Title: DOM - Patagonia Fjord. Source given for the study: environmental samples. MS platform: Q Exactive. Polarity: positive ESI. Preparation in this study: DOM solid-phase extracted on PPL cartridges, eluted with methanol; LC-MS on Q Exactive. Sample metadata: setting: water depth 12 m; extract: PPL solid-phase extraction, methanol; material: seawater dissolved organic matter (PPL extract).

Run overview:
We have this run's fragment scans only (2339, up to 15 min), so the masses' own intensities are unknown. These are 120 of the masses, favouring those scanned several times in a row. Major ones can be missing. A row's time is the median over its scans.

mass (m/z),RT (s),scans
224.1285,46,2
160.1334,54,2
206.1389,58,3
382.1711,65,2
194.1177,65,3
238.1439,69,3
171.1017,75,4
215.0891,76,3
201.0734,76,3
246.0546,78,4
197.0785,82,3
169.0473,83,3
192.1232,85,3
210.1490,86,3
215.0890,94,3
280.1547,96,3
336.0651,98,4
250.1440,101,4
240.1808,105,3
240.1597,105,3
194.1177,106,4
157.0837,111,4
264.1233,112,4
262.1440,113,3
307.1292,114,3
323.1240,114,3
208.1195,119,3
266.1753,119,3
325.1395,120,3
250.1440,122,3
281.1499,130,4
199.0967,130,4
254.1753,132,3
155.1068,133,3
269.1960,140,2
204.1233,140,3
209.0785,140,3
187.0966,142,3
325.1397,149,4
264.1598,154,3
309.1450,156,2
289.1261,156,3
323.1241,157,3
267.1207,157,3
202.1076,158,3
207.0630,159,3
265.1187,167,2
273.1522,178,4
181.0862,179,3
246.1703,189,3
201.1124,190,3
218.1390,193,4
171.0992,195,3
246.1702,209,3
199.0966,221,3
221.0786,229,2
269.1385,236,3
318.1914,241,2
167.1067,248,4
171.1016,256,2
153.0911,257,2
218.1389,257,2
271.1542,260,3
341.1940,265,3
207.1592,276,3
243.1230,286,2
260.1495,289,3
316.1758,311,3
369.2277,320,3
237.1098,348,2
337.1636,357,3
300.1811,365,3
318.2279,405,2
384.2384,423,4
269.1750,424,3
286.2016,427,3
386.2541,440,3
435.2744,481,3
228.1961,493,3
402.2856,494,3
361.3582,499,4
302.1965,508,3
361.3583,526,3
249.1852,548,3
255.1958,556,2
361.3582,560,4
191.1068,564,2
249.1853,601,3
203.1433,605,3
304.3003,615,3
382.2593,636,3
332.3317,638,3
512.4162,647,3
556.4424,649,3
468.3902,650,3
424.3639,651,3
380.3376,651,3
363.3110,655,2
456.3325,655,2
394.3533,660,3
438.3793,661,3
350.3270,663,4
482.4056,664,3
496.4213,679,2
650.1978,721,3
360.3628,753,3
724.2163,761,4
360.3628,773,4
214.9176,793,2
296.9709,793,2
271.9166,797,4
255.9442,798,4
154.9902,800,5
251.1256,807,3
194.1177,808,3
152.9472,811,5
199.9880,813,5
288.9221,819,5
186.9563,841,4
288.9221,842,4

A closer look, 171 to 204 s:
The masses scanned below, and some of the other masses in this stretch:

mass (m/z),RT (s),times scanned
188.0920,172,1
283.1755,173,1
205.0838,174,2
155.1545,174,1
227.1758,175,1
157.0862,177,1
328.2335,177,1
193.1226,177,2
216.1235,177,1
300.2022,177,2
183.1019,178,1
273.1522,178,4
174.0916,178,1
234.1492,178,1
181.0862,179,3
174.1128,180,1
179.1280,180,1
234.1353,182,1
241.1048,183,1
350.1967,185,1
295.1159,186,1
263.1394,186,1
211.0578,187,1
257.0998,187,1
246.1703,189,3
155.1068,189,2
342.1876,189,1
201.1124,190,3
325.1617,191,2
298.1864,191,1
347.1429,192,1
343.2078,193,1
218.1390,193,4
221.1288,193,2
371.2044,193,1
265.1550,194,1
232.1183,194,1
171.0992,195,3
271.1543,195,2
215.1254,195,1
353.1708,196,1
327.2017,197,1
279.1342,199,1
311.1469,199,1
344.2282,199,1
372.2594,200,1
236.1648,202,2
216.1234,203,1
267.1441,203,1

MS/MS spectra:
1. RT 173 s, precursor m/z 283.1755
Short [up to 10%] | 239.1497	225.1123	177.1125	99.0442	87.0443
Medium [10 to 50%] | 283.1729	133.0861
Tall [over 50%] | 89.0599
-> Fragment formulas: 177.1125 C8H17O4+, 89.0599 C4H9O2+, 87.0443 C4H7O2+. Neutral formula C12H26O7 ([M+H]+); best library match Hexaethylene glycol, SMILES OCCOCCOCCOCCOCCOCCO. (Organic oxygen compounds > Organooxygen compounds)

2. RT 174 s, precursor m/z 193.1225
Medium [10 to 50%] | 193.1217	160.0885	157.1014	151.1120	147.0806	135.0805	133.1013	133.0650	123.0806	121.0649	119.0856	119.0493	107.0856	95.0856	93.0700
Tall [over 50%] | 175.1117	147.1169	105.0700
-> Fragment formulas: 175.1117 C12H15O+, 157.1014 C12H13+, 147.1169 C11H15+, 119.0856 C9H11+, 107.0856 C8H11+, 105.0700 C8H9+. Ion formula C12H17O2+; adduct and structure open. Estimated probability 1.00.

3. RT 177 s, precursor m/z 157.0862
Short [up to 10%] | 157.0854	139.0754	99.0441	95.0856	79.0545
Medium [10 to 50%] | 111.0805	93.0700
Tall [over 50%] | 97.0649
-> Fragment formulas: 111.0805 C7H11O+, 97.0649 C6H9O+, 93.0700 C7H9+. Ion formula C8H13O3+; adduct and structure open. Estimated probability 1.00. Likely class: Lactones.

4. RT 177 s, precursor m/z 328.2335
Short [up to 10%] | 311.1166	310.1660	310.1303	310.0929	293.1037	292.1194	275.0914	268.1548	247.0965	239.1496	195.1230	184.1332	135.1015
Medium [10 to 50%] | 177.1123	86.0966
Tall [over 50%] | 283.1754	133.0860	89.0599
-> C14H34NO7+; most likely C14H30O7 as [M+NH4]+. No structure assigned. Estimated probability 0.96. Likely class: Organooxygen compounds.

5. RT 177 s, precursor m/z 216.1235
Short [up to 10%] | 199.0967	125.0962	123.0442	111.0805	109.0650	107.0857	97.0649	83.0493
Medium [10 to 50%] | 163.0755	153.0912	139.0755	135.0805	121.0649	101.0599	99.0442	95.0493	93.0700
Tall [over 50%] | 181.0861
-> Peaks explained: 181.0861 C10H13O3+, 139.0755 C8H11O2+, 99.0442 C5H7O2+. C10H18NO4+; most likely C10H14O4 as [M+NH4]+. No structure assigned. Estimated probability 0.98.
Chance of each structure for C10H14O4 [M+NH4]+: 0.20 1-(2-methyl-5-oxooxolan-2-yl)pentane-1,4-dione, CC(=O)CCC(=O)C1(C)CCC(=O)O1 | 0.03 CC1C2OC3(C)CC(=O)C1CC3(O)O2 | 0.77 other

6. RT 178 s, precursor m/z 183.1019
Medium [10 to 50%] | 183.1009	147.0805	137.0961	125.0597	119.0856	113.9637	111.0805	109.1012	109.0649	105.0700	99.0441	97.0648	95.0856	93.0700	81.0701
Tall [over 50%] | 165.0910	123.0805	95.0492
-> Fragments: 165.0910 C10H13O2+, 125.0597 C7H9O2+, 95.0856 C7H11+, 95.0492 C6H7O+. Ion formula C10H15O3+; adduct and structure open. Estimated probability 1.00.

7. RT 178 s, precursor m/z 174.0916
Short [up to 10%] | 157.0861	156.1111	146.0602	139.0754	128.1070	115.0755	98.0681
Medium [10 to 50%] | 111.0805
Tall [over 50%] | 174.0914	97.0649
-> Tentative composition C11H12NO+. Estimated probability 0.79.

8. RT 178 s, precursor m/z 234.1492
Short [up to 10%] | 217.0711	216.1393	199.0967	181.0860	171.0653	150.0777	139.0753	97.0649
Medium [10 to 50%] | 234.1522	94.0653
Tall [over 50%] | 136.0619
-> Ion formula C14H20NO2+; adduct and structure open. A better scan would help confirm this. Some main peaks are unassigned, so the spectrum may be mixed.

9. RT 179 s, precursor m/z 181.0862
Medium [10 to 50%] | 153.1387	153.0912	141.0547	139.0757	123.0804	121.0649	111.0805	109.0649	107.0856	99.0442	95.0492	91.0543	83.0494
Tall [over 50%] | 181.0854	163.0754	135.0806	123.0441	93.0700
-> Comes out with scan 5, and together they fit one molecule, C10H14O4, as [M+NH4]+ there and [M+H-H2O]+ here. The ion is then C10H13O3+.

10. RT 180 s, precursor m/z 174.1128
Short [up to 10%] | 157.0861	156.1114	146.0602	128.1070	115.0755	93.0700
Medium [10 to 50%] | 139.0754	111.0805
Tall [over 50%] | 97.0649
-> Fragments: 139.0754 C8H11O2+, 111.0805 C7H11O+, 97.0649 C6H9O+. C8H16NO3+; most likely C8H12O3 as [M+NH4]+. No structure assigned. Estimated probability 0.74.

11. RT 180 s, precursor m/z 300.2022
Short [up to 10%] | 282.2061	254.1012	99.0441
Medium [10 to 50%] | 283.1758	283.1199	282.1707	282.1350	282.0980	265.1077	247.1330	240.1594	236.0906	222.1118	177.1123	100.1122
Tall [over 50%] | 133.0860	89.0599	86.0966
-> Appears at about the same time as scan 1, and the two masses fit one molecule, C12H26O7, as [M+H]+ there and [M+NH4]+ here. That would make the ion C12H30NO7+.

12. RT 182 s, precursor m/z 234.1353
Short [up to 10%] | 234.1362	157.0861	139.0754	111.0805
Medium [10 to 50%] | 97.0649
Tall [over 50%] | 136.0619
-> Assigned product ions: 136.0619 C5H6N5+, 97.0649 C6H9O+. C11H16N5O+; most likely C11H15N5O as [M+H]+. No structure assigned. Estimated probability 0.85. Likely class: Imidazopyrimidines.
Chance of each structure for C11H15N5O [M+H]+: 0.12 N-(7H-purin-6-yl)hexanamide, CCCCCC(=O)Nc1ncnc2nc[nH]c12 | 0.04 CC(C)CCC(=O)Nc1ncnc2nc[nH]c12 (in silico) | 0.04 CC(C)C(C)C(=O)Nc1ncnc2[nH]cnc12 (in silico) | 0.03 [(1R,3S)-3-(6-aminopurin-9-yl)cyclopentyl]methanol, Nc1ncnc2c1ncn2C1CCC(CO)C1 | 0.77 other

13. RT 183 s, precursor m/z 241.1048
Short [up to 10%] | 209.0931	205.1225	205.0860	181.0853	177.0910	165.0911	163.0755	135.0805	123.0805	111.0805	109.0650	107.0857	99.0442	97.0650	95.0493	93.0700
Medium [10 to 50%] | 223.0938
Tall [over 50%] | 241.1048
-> Ion formula C10H18NaO5+; adduct and structure open. This ion alone may not settle the call. Estimated probability 0.97.

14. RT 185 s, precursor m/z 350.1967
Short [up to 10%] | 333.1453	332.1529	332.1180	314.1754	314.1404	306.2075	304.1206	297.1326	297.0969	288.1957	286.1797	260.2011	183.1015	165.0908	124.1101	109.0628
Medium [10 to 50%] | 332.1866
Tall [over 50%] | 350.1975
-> Neutral losses: H2O to 332.1866, 2 H2O to 314.1754. Tentative composition C19H28NO5+. A better scan would help confirm this. Estimated probability 0.71.

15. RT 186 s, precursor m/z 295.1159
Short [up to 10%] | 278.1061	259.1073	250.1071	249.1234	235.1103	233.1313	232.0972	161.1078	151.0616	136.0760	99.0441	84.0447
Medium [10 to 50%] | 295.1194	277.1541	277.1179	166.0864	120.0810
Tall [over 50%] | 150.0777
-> Fragments with one fitting formula: 166.0864 C9H12NO2+, 151.0616 C6H7N4O+, 150.0777 C6H8N5+, 136.0760 C8H10NO+, 120.0810 C8H10N+. Often a marker: 120.0810 (phenylalanine immonium); isomers are possible. No formula scored well. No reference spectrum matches.

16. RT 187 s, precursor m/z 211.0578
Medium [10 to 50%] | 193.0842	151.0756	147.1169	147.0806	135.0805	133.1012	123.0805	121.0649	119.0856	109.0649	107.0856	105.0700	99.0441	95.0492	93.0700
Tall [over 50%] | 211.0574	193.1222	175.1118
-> Fragments with one fitting formula: 109.0649 C7H9O+, 99.0441 C5H7O2+, 95.0492 C6H7O+. No formula scored well. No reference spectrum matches.

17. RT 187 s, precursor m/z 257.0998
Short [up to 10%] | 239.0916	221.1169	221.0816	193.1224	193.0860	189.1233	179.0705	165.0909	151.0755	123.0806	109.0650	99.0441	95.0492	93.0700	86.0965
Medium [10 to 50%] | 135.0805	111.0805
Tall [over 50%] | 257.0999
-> Fragments with one fitting formula: 111.0805 C7H11O+, 99.0441 C5H7O2+, 95.0492 C6H7O+, 93.0700 C7H9+, 86.0965 C5H12N+. Often a marker: 86.0965 (leucine or isoleucine immonium); isomers are possible. No formula scored well. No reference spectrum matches.

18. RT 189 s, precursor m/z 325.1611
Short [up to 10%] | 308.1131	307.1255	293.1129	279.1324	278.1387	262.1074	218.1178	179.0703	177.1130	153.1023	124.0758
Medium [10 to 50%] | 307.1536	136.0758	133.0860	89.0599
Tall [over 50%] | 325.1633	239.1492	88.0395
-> Formula candidates: C12H25N2O8+, score 0.90. If right, neutral C12H24N2O8, [M+H]+. Assuming C12H25N2O8+: assigned ions: 239.1492 C10H23O6+, 153.1023 C8H13N2O+, 136.0758 C8H10NO+, 124.0758 C7H10NO+, 89.0599 C4H9O2+, 88.0395 C3H6NO2+. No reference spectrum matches.

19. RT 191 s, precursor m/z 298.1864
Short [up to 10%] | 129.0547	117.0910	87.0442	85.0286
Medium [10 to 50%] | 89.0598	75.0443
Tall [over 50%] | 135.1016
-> C12H28NO7+; most likely C12H24O7 as [M+NH4]+. No structure assigned. Estimated probability 0.99.

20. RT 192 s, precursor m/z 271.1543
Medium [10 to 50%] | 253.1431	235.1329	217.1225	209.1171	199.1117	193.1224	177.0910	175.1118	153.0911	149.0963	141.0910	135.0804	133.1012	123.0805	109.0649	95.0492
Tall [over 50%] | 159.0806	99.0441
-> Fragments: 159.0806 C11H11O+, 99.0441 C5H7O2+. Ion formula C14H23O5+; adduct and structure open. Estimated probability 1.00.

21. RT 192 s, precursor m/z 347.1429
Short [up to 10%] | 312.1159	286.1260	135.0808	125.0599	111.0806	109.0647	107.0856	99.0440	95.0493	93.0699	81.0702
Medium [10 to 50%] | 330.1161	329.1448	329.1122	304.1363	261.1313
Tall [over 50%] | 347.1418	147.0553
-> Neutral losses: NH3 to 330.1161, HNCO to 304.1363. Formula candidates: C18H23N2O3S+, score 0.73; C12H24N2NaO8+, score 0.27. If right, neutral C18H22N2O3S, [M+H]+. Assuming C18H23N2O3S+: assigned ions: 330.1161 C18H20NO3S+, 304.1363 C17H22NO2S+, 261.1313 C16H21OS+, 147.0553 C8H7N2O+, 109.0647 C7H9O+, 99.0440 C5H7O2+. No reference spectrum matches.

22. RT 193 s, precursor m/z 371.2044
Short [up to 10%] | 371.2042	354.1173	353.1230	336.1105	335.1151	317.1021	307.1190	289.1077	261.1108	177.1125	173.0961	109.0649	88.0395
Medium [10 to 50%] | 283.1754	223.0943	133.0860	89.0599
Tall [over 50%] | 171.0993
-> Fragments with one fitting formula: 89.0599 C4H9O2+. Formula candidates: C17H32NaO7+, score 0.20. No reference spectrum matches.

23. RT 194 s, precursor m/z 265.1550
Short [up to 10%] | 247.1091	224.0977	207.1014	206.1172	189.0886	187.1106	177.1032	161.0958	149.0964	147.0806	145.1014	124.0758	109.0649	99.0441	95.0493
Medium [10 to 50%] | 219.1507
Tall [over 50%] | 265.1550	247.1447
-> Ion formula C14H21N2O3+; adduct and structure open. Estimated probability 1.00.

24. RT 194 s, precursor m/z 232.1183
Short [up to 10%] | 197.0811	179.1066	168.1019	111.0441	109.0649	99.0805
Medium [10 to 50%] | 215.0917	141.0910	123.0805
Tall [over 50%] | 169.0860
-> Assigned product ions: 215.0917 C10H15O5+, 169.0860 C9H13O3+, 141.0910 C8H13O2+, 109.0649 C7H9O+. Ion formula C10H18NO5+; adduct and structure open. Estimated probability 1.00.

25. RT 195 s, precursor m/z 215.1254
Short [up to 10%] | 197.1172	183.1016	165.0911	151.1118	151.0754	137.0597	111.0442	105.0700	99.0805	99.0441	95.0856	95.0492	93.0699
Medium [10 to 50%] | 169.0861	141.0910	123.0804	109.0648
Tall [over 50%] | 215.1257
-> C9H20NaO4+; most likely C9H20O4 as [M+Na]+. No structure assigned. This ion alone may not settle the call. Estimated probability 0.80.

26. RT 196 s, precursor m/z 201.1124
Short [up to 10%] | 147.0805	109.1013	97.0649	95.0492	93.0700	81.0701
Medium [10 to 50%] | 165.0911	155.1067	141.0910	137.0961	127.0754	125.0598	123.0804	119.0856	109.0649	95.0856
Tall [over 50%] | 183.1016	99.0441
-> Assigned ions: 183.1016 C10H15O3+, 165.0911 C10H13O2+, 155.1067 C9H15O2+, 99.0441 C5H7O2+. C10H17O4+; most likely C10H16O4 as [M+H]+. No structure assigned. Estimated probability 0.92.
Chance of each structure for C10H16O4 [M+H]+: 0.31 6,9-dioxo-decanoic acid, CC(=O)CCC(=O)CCCCC(=O)O | 0.69 other

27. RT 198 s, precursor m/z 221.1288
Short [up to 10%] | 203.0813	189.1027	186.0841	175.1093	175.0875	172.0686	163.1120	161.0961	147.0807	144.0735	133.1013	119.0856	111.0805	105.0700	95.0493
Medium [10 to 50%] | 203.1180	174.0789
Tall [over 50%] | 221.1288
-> Assigned product ions: 203.1180 C12H15N2O+, 175.0875 C10H11N2O+, 163.1120 C11H15O+, 161.0961 C11H13O+, 111.0805 C7H11O+, 105.0700 C8H9+. C12H17N2O2+; most likely C12H16N2O2 as [M+H]+. No structure assigned. Estimated probability 0.83.

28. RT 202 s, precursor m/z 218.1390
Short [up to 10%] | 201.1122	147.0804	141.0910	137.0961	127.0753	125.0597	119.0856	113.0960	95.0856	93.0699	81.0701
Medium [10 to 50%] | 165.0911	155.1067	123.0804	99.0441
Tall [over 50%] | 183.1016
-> Appears at about the same time as scan 26, and the two masses fit one molecule, C10H16O4, as [M+H]+ there and [M+NH4]+ here. That would make the ion C10H20NO4+.
Chance of each structure for C10H16O4 [M+NH4]+: 0.18 6,9-dioxo-decanoic acid, CC(=O)CCC(=O)CCCCC(=O)O | 0.82 other

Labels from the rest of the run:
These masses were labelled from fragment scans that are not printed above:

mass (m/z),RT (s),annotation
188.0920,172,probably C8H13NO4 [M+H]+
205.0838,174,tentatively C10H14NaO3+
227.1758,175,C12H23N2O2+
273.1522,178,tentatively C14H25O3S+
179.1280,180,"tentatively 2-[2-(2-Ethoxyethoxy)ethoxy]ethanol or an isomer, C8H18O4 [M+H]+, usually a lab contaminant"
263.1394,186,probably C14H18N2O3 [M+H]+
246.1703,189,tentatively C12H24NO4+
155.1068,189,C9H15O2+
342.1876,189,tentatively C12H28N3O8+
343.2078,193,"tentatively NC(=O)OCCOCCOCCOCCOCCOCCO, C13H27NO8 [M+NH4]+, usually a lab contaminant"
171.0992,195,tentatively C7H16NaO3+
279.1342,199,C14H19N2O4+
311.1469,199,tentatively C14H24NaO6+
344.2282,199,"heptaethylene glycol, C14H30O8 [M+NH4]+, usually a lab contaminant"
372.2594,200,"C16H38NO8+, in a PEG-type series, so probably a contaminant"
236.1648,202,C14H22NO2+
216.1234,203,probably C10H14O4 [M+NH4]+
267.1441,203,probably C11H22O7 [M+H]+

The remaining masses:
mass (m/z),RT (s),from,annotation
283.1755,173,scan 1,"putatively Hexaethylene glycol, C12H26O7 [M+H]+, usually a lab contaminant"
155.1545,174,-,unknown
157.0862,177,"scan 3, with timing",probably [M+H]+ of the molecule that gives 174.1128 (C8H12O3)
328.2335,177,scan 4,"probably C14H30O7 [M+NH4]+, in a PEG-type series, so probably a contaminant"
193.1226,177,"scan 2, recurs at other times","C12H17O2+ (perhaps background, or a peak's tail)"
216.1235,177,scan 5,probably C10H14O4 [M+NH4]+
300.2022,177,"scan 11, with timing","probably [M+NH4]+ of the molecule that gives 283.1755 (putatively Hexaethylene glycol), usually a lab contaminant"
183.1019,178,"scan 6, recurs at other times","C10H15O3+ (perhaps background, or a peak's tail)"
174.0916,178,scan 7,tentatively C11H12NO+
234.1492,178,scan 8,probably C14H20NO2+ (the spectrum may be mixed)
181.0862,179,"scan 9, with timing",probably [M+H-H2O]+ of the molecule that gives 216.1235 (C10H14O4)
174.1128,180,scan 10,probably C8H12O3 [M+NH4]+
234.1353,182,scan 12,probably C11H15N5O [M+H]+
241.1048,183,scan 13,probably C10H18NaO5+
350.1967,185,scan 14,tentatively C19H28NO5+
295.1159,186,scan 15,unknown
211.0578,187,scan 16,unknown
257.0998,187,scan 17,unknown
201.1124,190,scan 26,probably C10H16O4 [M+H]+
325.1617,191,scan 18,unknown
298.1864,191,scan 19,probably C12H24O7 [M+NH4]+
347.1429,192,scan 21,unknown
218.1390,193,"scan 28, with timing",probably [M+NH4]+ of the molecule that gives 201.1124 (C10H16O4)
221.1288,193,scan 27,probably C12H16N2O2 [M+H]+
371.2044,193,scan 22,unknown
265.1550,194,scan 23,C14H21N2O3+
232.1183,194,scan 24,C10H18NO5+
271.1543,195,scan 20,C14H23O5+
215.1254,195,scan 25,probably C9H20O4 [M+Na]+
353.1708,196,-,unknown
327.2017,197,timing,"probably [M+H]+ of the molecule that gives 344.2282 (heptaethylene glycol), usually a lab contaminant"

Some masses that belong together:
- At 173 s, 2 masses probably come from one molecule, putatively Hexaethylene glycol (C12H26O7), usually a lab contaminant: 283.1755 [M+H]+ and 300.2022 [M+NH4]+.
- At 177 s, 2 masses probably come from one molecule, C10H14O4: 216.1235 [M+NH4]+ and 181.0862 [M+H-H2O]+.
- At 180 s, 2 masses probably come from one molecule, C8H12O3: 174.1128 [M+NH4]+ and 157.0862 [M+H]+.
- At 190 s, 2 masses probably come from one molecule, C10H16O4: 201.1124 [M+H]+ and 218.1390 [M+NH4]+.
- At 199 s, 2 masses probably come from one molecule, heptaethylene glycol (C14H30O8), usually a lab contaminant: 344.2282 [M+NH4]+ and 327.2017 [M+H]+.